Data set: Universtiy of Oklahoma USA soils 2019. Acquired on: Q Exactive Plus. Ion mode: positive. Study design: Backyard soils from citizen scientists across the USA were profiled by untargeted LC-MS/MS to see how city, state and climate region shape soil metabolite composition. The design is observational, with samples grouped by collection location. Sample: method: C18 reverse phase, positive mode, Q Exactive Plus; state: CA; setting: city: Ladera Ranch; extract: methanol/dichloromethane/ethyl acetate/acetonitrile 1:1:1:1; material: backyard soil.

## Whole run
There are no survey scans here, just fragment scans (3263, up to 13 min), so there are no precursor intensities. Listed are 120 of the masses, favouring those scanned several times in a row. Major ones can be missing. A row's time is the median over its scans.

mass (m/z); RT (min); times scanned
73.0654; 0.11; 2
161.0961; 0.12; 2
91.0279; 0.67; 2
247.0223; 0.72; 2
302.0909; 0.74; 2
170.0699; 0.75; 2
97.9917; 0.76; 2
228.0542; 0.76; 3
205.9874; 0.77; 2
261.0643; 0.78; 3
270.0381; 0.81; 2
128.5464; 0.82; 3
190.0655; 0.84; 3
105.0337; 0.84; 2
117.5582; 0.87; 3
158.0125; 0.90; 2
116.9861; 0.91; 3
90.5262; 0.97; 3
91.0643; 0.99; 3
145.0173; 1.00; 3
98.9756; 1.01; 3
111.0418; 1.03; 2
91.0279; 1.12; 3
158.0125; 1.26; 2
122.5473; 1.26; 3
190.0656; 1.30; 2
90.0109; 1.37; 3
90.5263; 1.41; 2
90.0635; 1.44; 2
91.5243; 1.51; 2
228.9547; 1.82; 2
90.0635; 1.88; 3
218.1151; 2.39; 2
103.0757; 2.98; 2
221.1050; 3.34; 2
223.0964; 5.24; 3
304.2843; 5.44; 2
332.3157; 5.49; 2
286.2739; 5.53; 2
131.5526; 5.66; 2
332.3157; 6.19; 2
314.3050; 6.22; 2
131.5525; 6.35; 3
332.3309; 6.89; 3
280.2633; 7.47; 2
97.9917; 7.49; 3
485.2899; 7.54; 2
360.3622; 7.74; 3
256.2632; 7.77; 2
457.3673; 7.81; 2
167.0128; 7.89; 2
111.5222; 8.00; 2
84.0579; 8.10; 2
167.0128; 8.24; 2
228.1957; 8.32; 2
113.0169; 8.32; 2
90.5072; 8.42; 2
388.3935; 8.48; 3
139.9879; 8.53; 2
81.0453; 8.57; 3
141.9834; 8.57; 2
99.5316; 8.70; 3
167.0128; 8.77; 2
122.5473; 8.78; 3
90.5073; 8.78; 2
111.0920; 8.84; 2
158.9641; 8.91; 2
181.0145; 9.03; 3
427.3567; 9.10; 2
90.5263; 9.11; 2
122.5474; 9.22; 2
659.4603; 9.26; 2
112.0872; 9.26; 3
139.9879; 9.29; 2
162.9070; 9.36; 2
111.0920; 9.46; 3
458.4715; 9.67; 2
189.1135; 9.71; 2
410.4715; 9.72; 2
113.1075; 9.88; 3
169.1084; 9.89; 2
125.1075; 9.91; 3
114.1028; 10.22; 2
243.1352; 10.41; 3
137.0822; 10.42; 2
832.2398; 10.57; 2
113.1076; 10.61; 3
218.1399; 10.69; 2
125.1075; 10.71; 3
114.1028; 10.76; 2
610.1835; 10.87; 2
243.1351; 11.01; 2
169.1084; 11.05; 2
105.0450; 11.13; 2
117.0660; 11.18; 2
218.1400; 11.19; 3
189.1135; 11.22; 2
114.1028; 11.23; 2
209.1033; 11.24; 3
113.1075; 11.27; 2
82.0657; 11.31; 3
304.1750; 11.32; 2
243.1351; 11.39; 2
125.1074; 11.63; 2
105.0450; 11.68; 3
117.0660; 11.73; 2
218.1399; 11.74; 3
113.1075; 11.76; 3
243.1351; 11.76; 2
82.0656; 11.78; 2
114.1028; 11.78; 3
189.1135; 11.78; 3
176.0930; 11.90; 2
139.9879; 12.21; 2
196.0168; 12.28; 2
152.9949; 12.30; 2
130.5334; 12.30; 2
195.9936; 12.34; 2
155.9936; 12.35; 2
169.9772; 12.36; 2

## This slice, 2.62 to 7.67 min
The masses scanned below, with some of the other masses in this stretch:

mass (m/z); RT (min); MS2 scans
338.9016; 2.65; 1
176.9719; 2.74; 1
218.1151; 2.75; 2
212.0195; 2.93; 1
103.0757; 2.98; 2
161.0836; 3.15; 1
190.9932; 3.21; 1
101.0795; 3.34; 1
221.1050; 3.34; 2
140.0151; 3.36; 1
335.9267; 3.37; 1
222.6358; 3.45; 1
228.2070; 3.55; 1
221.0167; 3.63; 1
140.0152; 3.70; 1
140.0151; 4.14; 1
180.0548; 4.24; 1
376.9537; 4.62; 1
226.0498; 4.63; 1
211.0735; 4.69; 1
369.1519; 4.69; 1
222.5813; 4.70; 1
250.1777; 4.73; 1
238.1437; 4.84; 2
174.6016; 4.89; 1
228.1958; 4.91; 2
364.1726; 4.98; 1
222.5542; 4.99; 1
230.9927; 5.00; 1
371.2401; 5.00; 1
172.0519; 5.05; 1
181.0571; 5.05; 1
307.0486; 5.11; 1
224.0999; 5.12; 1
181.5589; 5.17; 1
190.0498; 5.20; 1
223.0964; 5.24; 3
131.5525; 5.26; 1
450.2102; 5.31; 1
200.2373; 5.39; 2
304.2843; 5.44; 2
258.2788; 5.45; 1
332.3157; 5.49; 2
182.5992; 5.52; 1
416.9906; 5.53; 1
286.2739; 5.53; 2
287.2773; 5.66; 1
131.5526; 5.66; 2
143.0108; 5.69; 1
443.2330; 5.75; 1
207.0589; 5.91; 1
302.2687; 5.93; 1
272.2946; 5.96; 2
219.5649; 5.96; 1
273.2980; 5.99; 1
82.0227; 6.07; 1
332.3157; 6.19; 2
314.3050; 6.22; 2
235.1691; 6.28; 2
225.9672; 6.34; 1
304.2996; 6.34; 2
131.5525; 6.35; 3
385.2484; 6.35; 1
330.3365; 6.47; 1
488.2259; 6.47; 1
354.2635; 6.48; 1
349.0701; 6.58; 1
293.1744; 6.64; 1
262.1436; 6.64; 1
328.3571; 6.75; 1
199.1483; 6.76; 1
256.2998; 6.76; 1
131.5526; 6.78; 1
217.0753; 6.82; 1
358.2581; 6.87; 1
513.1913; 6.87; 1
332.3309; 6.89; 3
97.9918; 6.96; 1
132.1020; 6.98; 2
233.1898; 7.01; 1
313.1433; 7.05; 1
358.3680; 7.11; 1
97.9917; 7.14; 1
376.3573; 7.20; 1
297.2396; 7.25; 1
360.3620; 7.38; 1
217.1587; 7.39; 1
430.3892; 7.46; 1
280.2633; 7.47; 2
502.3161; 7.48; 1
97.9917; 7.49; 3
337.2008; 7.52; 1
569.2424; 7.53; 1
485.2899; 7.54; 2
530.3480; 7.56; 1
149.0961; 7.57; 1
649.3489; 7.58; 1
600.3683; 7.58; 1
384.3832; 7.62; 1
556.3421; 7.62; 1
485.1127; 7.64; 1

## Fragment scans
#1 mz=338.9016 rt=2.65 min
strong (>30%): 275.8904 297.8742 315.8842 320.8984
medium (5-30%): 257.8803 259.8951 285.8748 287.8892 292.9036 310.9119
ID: Likely inorganic or metal-containing ion. Confidence 0.80.

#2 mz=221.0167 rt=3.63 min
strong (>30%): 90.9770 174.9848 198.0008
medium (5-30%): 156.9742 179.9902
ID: Likely inorganic or metal-containing ion. Confidence 0.80.

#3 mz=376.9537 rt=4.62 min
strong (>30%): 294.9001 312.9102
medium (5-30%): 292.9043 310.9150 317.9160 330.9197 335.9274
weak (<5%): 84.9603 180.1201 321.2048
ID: Likely inorganic or metal-containing ion. Confidence 0.80.

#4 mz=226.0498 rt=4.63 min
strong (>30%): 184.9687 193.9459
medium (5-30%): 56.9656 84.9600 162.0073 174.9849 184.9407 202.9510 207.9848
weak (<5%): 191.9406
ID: Likely inorganic or metal-containing ion. Confidence 0.80.

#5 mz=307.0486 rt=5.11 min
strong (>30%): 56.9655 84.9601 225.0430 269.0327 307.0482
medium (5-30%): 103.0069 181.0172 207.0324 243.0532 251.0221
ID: Likely metal adduct ion. Confidence 0.87.

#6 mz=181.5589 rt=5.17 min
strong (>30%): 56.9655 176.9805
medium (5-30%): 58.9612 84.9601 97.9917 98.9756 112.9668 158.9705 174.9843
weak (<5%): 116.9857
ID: Likely inorganic or metal-containing ion. Confidence 0.80.

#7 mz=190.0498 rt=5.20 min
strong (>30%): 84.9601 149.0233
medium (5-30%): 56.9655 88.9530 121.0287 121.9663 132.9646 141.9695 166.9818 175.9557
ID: Tentative composition C10H8NO3+. Much of the strong signal is not assigned to this ion.

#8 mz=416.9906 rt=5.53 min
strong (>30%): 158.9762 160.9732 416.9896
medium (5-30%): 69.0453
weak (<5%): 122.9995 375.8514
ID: Likely inorganic or metal-containing ion. Confidence 0.80.

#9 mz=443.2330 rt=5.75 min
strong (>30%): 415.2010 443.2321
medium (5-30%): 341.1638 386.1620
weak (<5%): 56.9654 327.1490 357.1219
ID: Tentative composition C28H31N2O3+. Confidence 0.85.
Peak assignments:
386.1620 = C24H22N2O3+•
415.2010 = C26H27N2O3+
443.2321 = C28H31N2O3+ (precursor)

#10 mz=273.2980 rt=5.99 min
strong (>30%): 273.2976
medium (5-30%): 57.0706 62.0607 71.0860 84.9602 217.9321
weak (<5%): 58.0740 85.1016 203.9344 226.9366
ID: C17H38NO+; most likely C17H37NO as [M+H]+. No structure assigned. The selected precursor is its M+1 isotope peak. Confidence 0.88.

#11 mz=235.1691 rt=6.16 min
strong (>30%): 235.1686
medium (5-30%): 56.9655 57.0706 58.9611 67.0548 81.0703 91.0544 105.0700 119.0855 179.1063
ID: Composition C15H23O2+; not identified further. Confidence 0.99.
Peak assignments:
57.0706 = C4H9+
67.0548 = C5H7+
81.0703 = C6H9+
91.0544 = C7H7+
105.0700 = C8H9+
119.0855 = C9H11+
179.1063 = C11H15O2+
235.1686 = C15H23O2+ (precursor)

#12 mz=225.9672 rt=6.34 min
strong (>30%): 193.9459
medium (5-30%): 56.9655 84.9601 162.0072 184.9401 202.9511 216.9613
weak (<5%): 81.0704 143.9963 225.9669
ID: Likely inorganic or metal-containing ion. Confidence 0.80.

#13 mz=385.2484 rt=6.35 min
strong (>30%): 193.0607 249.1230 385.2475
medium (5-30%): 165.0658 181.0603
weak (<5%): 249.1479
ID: C23H33N2O3+ fits the precursor's mass; [M+H]+ of C23H32N2O3. Structure not assigned.
Peak assignments:
165.0658 = C8H9N2O2+
181.0603 = C8H9N2O3+
193.0607 = C9H9N2O3+
249.1230 = C13H17N2O3+
385.2475 = C23H33N2O3+ (precursor)

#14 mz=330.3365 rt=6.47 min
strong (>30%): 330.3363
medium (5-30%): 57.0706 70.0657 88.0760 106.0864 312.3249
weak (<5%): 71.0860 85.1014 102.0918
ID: Composition C20H44NO2+; not identified further. Confidence 1.00.
Peak assignments:
57.0706 = C4H9+
71.0860 = C5H11+
85.1014 = C6H13+
330.3363 = C20H44NO2+ (precursor)

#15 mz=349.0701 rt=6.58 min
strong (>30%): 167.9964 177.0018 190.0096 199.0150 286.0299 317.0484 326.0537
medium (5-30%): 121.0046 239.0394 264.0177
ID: No confident formula. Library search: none.

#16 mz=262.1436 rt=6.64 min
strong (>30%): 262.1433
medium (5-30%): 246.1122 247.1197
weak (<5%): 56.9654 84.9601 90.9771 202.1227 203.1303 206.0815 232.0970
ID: C15H20NO3+; most likely C15H19NO3 as [M+H]+. No structure assigned. Confidence 0.94. Class: Benzoxazoles.
Peak assignments:
202.1227 = C13H16NO+
203.1303 = C13H17NO+•
206.0815 = C11H12NO3+
232.0970 = C13H14NO3+
246.1122 = C14H16NO3+
262.1433 = C15H20NO3+ (precursor)

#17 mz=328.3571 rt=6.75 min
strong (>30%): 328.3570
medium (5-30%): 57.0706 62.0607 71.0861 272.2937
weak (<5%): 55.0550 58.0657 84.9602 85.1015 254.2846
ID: C21H46NO+; most likely C21H45NO as [M+H]+. No structure assigned. Confidence 0.93. Class: Organonitrogen compounds.
Peak assignments:
55.0550 = C4H7+
57.0706 = C4H9+
58.0657 = C3H8N+
62.0607 = C2H8NO+
71.0861 = C5H11+
85.1015 = C6H13+
254.2846 = C17H36N+
328.3570 = C21H46NO+ (precursor)

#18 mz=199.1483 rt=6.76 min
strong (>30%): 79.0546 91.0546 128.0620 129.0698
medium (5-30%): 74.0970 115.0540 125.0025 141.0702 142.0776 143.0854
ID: Composition C15H19+; not identified further. Confidence 0.99.
Peak assignments:
79.0546 = C6H7+
91.0546 = C7H7+
115.0540 = C9H7+
128.0620 = C10H8+•
129.0698 = C10H9+
141.0702 = C11H9+
142.0776 = C11H10+•
143.0854 = C11H11+

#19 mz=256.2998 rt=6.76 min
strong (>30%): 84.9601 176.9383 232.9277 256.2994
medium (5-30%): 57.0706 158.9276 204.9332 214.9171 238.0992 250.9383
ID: Composition C17H38N+; not identified further. Much of the strong signal is not assigned to this ion.

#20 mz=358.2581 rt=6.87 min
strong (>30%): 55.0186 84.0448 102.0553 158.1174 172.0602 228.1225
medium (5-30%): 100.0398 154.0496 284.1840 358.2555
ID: C19H36NO5+; most likely C19H35NO5 as [M+H]+. No structure assigned. Confidence 0.92.
Peak assignments:
55.0186 = C3H3O+
84.0448 = C4H6NO+
100.0398 = C4H6NO2+
102.0553 = C4H8NO2+
154.0496 = C7H8NO3+
158.1174 = C8H16NO2+
172.0602 = C7H10NO4+
228.1225 = C11H18NO4+
358.2555 = C19H36NO5+ (precursor)

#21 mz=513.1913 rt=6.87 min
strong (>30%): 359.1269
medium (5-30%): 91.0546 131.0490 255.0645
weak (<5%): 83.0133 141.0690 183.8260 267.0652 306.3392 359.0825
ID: C31H29O7+; most likely C31H28O7 as [M+H]+. No structure assigned.

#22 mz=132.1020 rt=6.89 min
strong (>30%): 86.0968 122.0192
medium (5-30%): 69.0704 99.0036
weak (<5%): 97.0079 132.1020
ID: C6H14NO2+; most likely C6H13NO2 as [M+H]+. No structure assigned. Confidence 0.99.
Peak assignments:
69.0704 = C5H9+
86.0968 = C5H12N+
132.1020 = C6H14NO2+ (precursor)
Ranked candidates for C6H13NO2 [M+H]+:
Leucine, CC(C)CC(N)C(=O)O 0.30
Isoleucine, CCC(C)C(N)C(=O)O 0.13
Norleucine, CCCCC(N)C(=O)O 0.03
something else 0.54

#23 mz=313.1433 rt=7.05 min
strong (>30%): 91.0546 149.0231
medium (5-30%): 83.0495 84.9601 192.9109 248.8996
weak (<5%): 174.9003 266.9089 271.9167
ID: [M+H]+ of C19H20O4: Benzyl butyl phthalate, CCCCOC(=O)c1ccccc1C(=O)OCc1ccccc1, or an isomer much like it. Confidence 0.91. Class: Benzene and substituted derivatives.
Peak assignments:
83.0495 = C5H7O+
91.0546 = C7H7+
149.0231 = C8H5O3+

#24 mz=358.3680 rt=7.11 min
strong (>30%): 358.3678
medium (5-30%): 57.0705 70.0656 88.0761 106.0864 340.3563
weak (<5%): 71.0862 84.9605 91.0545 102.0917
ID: Composition C22H48NO2+; not identified further. Confidence 1.00.
Peak assignments:
57.0705 = C4H9+
71.0862 = C5H11+
358.3678 = C22H48NO2+ (precursor)

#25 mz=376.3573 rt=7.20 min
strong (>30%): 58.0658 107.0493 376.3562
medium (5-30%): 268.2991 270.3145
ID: C25H46NO+; most likely C25H46NO as [M]+. No structure assigned. Confidence 0.70.
Peak assignments:
58.0658 = C3H8N+
107.0493 = C7H7O+
376.3562 = C25H46NO+ (precursor)
Ranked candidates:
CCCCCCCCCCCCCCCC[N+](C)(C)Cc1cccc(O)c1 as [M]+ (in silico) 0.13
4-[(octadecylamino)methyl]phenol, CCCCCCCCCCCCCCCCCCNCc1ccc(O)cc1 as [M+H]+ 0.10
something else 0.77

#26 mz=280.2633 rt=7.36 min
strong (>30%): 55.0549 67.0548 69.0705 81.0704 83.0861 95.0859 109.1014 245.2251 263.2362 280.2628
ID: Composition C18H34NO+; not identified further. Confidence 1.00. Class: Fatty Acyls.
Peak assignments:
55.0549 = C4H7+
67.0548 = C5H7+
69.0705 = C5H9+
81.0704 = C6H9+
83.0861 = C6H11+
95.0859 = C7H11+
109.1014 = C8H13+
280.2628 = C18H34NO+ (precursor)

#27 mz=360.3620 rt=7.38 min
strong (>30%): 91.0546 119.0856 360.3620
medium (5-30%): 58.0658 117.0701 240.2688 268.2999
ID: C25H46N+; most likely C25H46N as [M]+. No structure assigned. Confidence 0.97. Class: Benzene and substituted derivatives.
Peak assignments:
58.0658 = C3H8N+
91.0546 = C7H7+
117.0701 = C9H9+
119.0856 = C9H11+
240.2688 = C16H34N+
268.2999 = C18H38N+
360.3620 = C25H46N+ (precursor)
Ranked candidates for C25H46N [M]+:
(4-ethylphenyl)methyl-dimethyl-tetradecylazanium, CCCCCCCCCCCCCC[N+](C)(C)Cc1ccc(CC)cc1 0.49
Cetalkonium, CCCCCCCCCCCCCCCC[N+](C)(C)Cc1ccccc1 0.13
something else 0.38

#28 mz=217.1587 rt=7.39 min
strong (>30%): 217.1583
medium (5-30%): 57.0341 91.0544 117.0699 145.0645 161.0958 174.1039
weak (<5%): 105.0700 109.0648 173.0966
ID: Composition C15H21O+; not identified further. Confidence 0.99.
Peak assignments:
57.0341 = C3H5O+
91.0544 = C7H7+
105.0700 = C8H9+
109.0648 = C7H9O+
117.0699 = C9H9+
145.0645 = C10H9O+
161.0958 = C11H13O+
173.0966 = C12H13O+
174.1039 = C12H14O+•
217.1583 = C15H21O+ (precursor)

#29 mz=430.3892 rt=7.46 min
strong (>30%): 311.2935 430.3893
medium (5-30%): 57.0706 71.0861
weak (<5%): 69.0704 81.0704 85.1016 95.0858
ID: Composition C25H52NO4+; not identified further.

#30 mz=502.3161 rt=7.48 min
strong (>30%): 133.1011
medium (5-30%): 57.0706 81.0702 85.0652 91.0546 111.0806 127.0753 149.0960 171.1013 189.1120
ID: Level 3: C29H40O6 | [M+NH4]+ | CCCc1ccc(C2OC(C(O)CO)C3OC(c4ccc(CCC)cc4)OC(CCC)C3O2)cc1 or isomer.
Peak assignments:
85.0652 = C5H9O+
91.0546 = C7H7+
133.1011 = C10H13+
149.0960 = C10H13O+
171.1013 = C9H15O3+
189.1120 = C9H17O4+

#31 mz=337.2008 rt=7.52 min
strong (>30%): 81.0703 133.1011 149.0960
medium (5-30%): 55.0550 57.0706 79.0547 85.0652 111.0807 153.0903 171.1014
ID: C19H29O5+; most likely C19H28O5 as [M+H]+. No structure assigned. Confidence 0.93.
Peak assignments:
55.0550 = C4H7+
57.0706 = C4H9+
79.0547 = C6H7+
81.0703 = C6H9+
85.0652 = C5H9O+
111.0807 = C7H11O+
133.1011 = C10H13+
149.0960 = C10H13O+
153.0903 = C9H13O2+
171.1014 = C9H15O3+

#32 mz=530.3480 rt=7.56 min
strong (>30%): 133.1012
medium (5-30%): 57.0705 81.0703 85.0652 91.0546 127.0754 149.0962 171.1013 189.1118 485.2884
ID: C31H48NO6+; most likely C31H44O6 as [M+NH4]+. No structure assigned. Confidence 0.90. Class: Benzene and substituted derivatives.
Peak assignments:
57.0705 = C4H9+
81.0703 = C6H9+
85.0652 = C5H9O+
91.0546 = C7H7+
127.0754 = C7H11O2+
133.1012 = C10H13+
149.0962 = C10H13O+
171.1013 = C9H15O3+
189.1118 = C9H17O4+

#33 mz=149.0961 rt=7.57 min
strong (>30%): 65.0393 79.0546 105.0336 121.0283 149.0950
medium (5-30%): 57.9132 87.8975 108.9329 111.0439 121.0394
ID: Composition C10H13O+; not identified further. Confidence 1.00.
Peak assignments:
65.0393 = C5H5+
79.0546 = C6H7+
105.0336 = C7H5O+
149.0950 = C10H13O+ (precursor)
Ranked candidates for C10H12O [M+H]+:
Cuminaldehyde, CC(C)c1ccc(C=O)cc1 0.25
Butyrophenone, CCCC(=O)c1ccccc1 0.05
something else 0.70

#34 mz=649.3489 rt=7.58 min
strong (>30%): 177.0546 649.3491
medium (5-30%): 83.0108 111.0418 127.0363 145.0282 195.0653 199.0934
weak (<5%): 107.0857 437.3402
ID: Low-mass fragments fit 107.0857 C8H11+. No confident formula. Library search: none.

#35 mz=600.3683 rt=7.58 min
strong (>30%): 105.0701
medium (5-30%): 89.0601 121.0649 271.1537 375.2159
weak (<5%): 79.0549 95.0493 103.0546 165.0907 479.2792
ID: Low-mass fragments fit 121.0649 C8H9O+, 105.0701 C8H9+, 89.0601 C4H9O2+. No confident formula. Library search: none.

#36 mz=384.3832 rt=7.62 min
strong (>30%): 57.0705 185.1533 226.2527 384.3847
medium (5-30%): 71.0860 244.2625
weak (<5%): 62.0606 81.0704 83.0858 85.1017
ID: C24H50NO2+; most likely C24H49NO2 as [M+H]+. No structure assigned. Confidence 0.98.
Peak assignments:
57.0705 = C4H9+
62.0606 = C2H8NO+
71.0860 = C5H11+
81.0704 = C6H9+
83.0858 = C6H11+
85.1017 = C6H13+
185.1533 = C11H21O2+
226.2527 = C15H32N+
384.3847 = C24H50NO2+ (precursor)
Ranked candidates for C24H49NO2 [M+H]+:
CCCCCCCCCCCCCNCCOC(=O)CCCCCCCC (in silico) 0.13
something else 0.87

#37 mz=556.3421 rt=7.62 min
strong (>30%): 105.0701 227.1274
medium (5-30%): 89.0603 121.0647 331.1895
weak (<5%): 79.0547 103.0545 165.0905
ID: Low-mass fragments fit 121.0647 C8H9O+, 105.0701 C8H9+, 89.0603 C4H9O2+. No confident formula. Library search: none.

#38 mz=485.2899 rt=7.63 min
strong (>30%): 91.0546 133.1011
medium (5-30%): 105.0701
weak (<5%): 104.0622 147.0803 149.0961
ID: Appears at about the same time as scan 30, and the two masses fit one molecule, C29H40O6, as [M+NH4]+ there and [M+H]+ here. C29H40O6, [M+H]+: CCCc1ccc(C2OC(C(O)CO)C3OC(c4ccc(CCC)cc4)OC(CCC)C3O2)cc1 or an isomer (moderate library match). Class: Benzene and substituted derivatives.
Peak assignments:
91.0546 = C7H7+
105.0701 = C8H9+
133.1011 = C10H13+
147.0803 = C10H11O+
149.0961 = C10H13O+

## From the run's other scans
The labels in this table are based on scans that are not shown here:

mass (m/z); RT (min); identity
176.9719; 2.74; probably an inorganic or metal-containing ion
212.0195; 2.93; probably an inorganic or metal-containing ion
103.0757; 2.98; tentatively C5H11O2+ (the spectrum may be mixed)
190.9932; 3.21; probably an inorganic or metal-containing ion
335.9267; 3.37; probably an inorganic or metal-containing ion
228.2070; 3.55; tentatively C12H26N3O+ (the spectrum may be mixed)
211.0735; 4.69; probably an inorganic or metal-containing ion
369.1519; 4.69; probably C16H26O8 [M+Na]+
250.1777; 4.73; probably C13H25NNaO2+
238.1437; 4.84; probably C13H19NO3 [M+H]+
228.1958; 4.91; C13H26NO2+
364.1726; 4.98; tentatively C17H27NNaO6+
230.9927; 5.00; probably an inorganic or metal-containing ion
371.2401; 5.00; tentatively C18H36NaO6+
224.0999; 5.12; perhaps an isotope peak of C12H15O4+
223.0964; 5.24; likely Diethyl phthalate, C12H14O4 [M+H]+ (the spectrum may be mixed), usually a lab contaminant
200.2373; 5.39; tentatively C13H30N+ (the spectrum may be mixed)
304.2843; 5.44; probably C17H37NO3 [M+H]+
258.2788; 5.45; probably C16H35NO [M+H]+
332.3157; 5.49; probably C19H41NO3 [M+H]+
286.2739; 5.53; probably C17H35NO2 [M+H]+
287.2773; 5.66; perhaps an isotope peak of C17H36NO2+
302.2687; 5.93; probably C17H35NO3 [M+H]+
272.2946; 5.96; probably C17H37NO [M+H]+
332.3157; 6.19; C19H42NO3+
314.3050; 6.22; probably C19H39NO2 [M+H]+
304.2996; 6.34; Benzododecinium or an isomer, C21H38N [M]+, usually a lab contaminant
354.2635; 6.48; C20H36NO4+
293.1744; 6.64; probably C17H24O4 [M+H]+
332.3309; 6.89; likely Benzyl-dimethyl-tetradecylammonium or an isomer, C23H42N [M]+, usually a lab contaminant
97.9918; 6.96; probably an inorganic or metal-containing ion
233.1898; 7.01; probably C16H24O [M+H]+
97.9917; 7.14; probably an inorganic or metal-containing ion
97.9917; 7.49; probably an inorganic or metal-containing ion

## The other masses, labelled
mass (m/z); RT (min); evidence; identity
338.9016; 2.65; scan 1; probably an inorganic or metal-containing ion
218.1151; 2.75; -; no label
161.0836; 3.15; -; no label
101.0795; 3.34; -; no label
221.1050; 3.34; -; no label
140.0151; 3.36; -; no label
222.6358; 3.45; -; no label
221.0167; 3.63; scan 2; probably an inorganic or metal-containing ion
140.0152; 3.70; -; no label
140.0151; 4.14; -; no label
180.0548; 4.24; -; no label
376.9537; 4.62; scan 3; probably an inorganic or metal-containing ion
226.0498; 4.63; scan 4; probably an inorganic or metal-containing ion
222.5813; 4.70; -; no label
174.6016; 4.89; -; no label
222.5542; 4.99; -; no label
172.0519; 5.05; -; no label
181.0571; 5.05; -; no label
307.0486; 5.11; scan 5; probably a metal adduct ion
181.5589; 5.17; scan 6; probably an inorganic or metal-containing ion
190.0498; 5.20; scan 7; tentatively C10H8NO3+ (the spectrum may be mixed)
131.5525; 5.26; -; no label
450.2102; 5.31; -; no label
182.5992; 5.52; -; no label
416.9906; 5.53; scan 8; probably an inorganic or metal-containing ion
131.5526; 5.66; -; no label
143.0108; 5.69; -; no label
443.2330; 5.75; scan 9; tentatively C28H31N2O3+
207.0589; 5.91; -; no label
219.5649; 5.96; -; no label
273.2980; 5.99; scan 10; perhaps an isotope peak of C17H38NO+
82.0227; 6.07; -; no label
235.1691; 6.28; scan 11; C15H23O2+
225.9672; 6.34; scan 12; probably an inorganic or metal-containing ion
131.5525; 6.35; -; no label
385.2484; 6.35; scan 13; probably C23H32N2O3 [M+H]+
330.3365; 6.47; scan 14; C20H44NO2+
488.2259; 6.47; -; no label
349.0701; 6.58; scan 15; no label
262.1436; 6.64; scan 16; probably C15H19NO3 [M+H]+
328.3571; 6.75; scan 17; probably C21H45NO [M+H]+
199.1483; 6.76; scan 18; C15H19+
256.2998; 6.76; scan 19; probably C17H38N+ (the spectrum may be mixed)
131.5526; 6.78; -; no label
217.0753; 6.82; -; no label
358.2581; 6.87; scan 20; probably C19H35NO5 [M+H]+
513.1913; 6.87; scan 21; probably C31H28O7 [M+H]+
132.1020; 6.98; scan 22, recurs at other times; probably C6H13NO2 [M+H]+ (perhaps background, or a peak's tail)
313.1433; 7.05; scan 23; Benzyl butyl phthalate or an isomer, C19H20O4 [M+H]+, usually a lab contaminant
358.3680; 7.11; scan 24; C22H48NO2+
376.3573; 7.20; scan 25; probably C25H46NO [M]+
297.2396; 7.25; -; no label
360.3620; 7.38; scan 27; probably C25H46N [M]+
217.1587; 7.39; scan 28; C15H21O+
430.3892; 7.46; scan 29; probably C25H52NO4+
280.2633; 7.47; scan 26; C18H34NO+
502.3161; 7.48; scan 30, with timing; probably [M+NH4]+ of the molecule that gives 485.2899 (C29H40O6)
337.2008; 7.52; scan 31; probably C19H28O5 [M+H]+
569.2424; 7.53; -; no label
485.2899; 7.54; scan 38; tentatively CCCc1ccc(C2OC(C(O)CO)C3OC(c4ccc(CCC)cc4)OC(CCC)C3O2)cc1 or an isomer, C29H40O6 [M+H]+
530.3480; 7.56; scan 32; probably C31H44O6 [M+NH4]+
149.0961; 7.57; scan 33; C10H13O+
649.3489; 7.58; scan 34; no label
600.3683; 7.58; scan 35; no label
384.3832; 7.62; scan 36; probably C24H49NO2 [M+H]+
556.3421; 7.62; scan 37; no label
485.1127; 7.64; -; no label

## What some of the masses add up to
- At 7.54 min, 2 masses probably come from one molecule, tentatively CCCc1ccc(C2OC(C(O)CO)C3OC(c4ccc(CCC)cc4)OC(CCC)C3O2)cc1 or an isomer (C29H40O6): 485.2899 [M+H]+ and 502.3161 [M+NH4]+.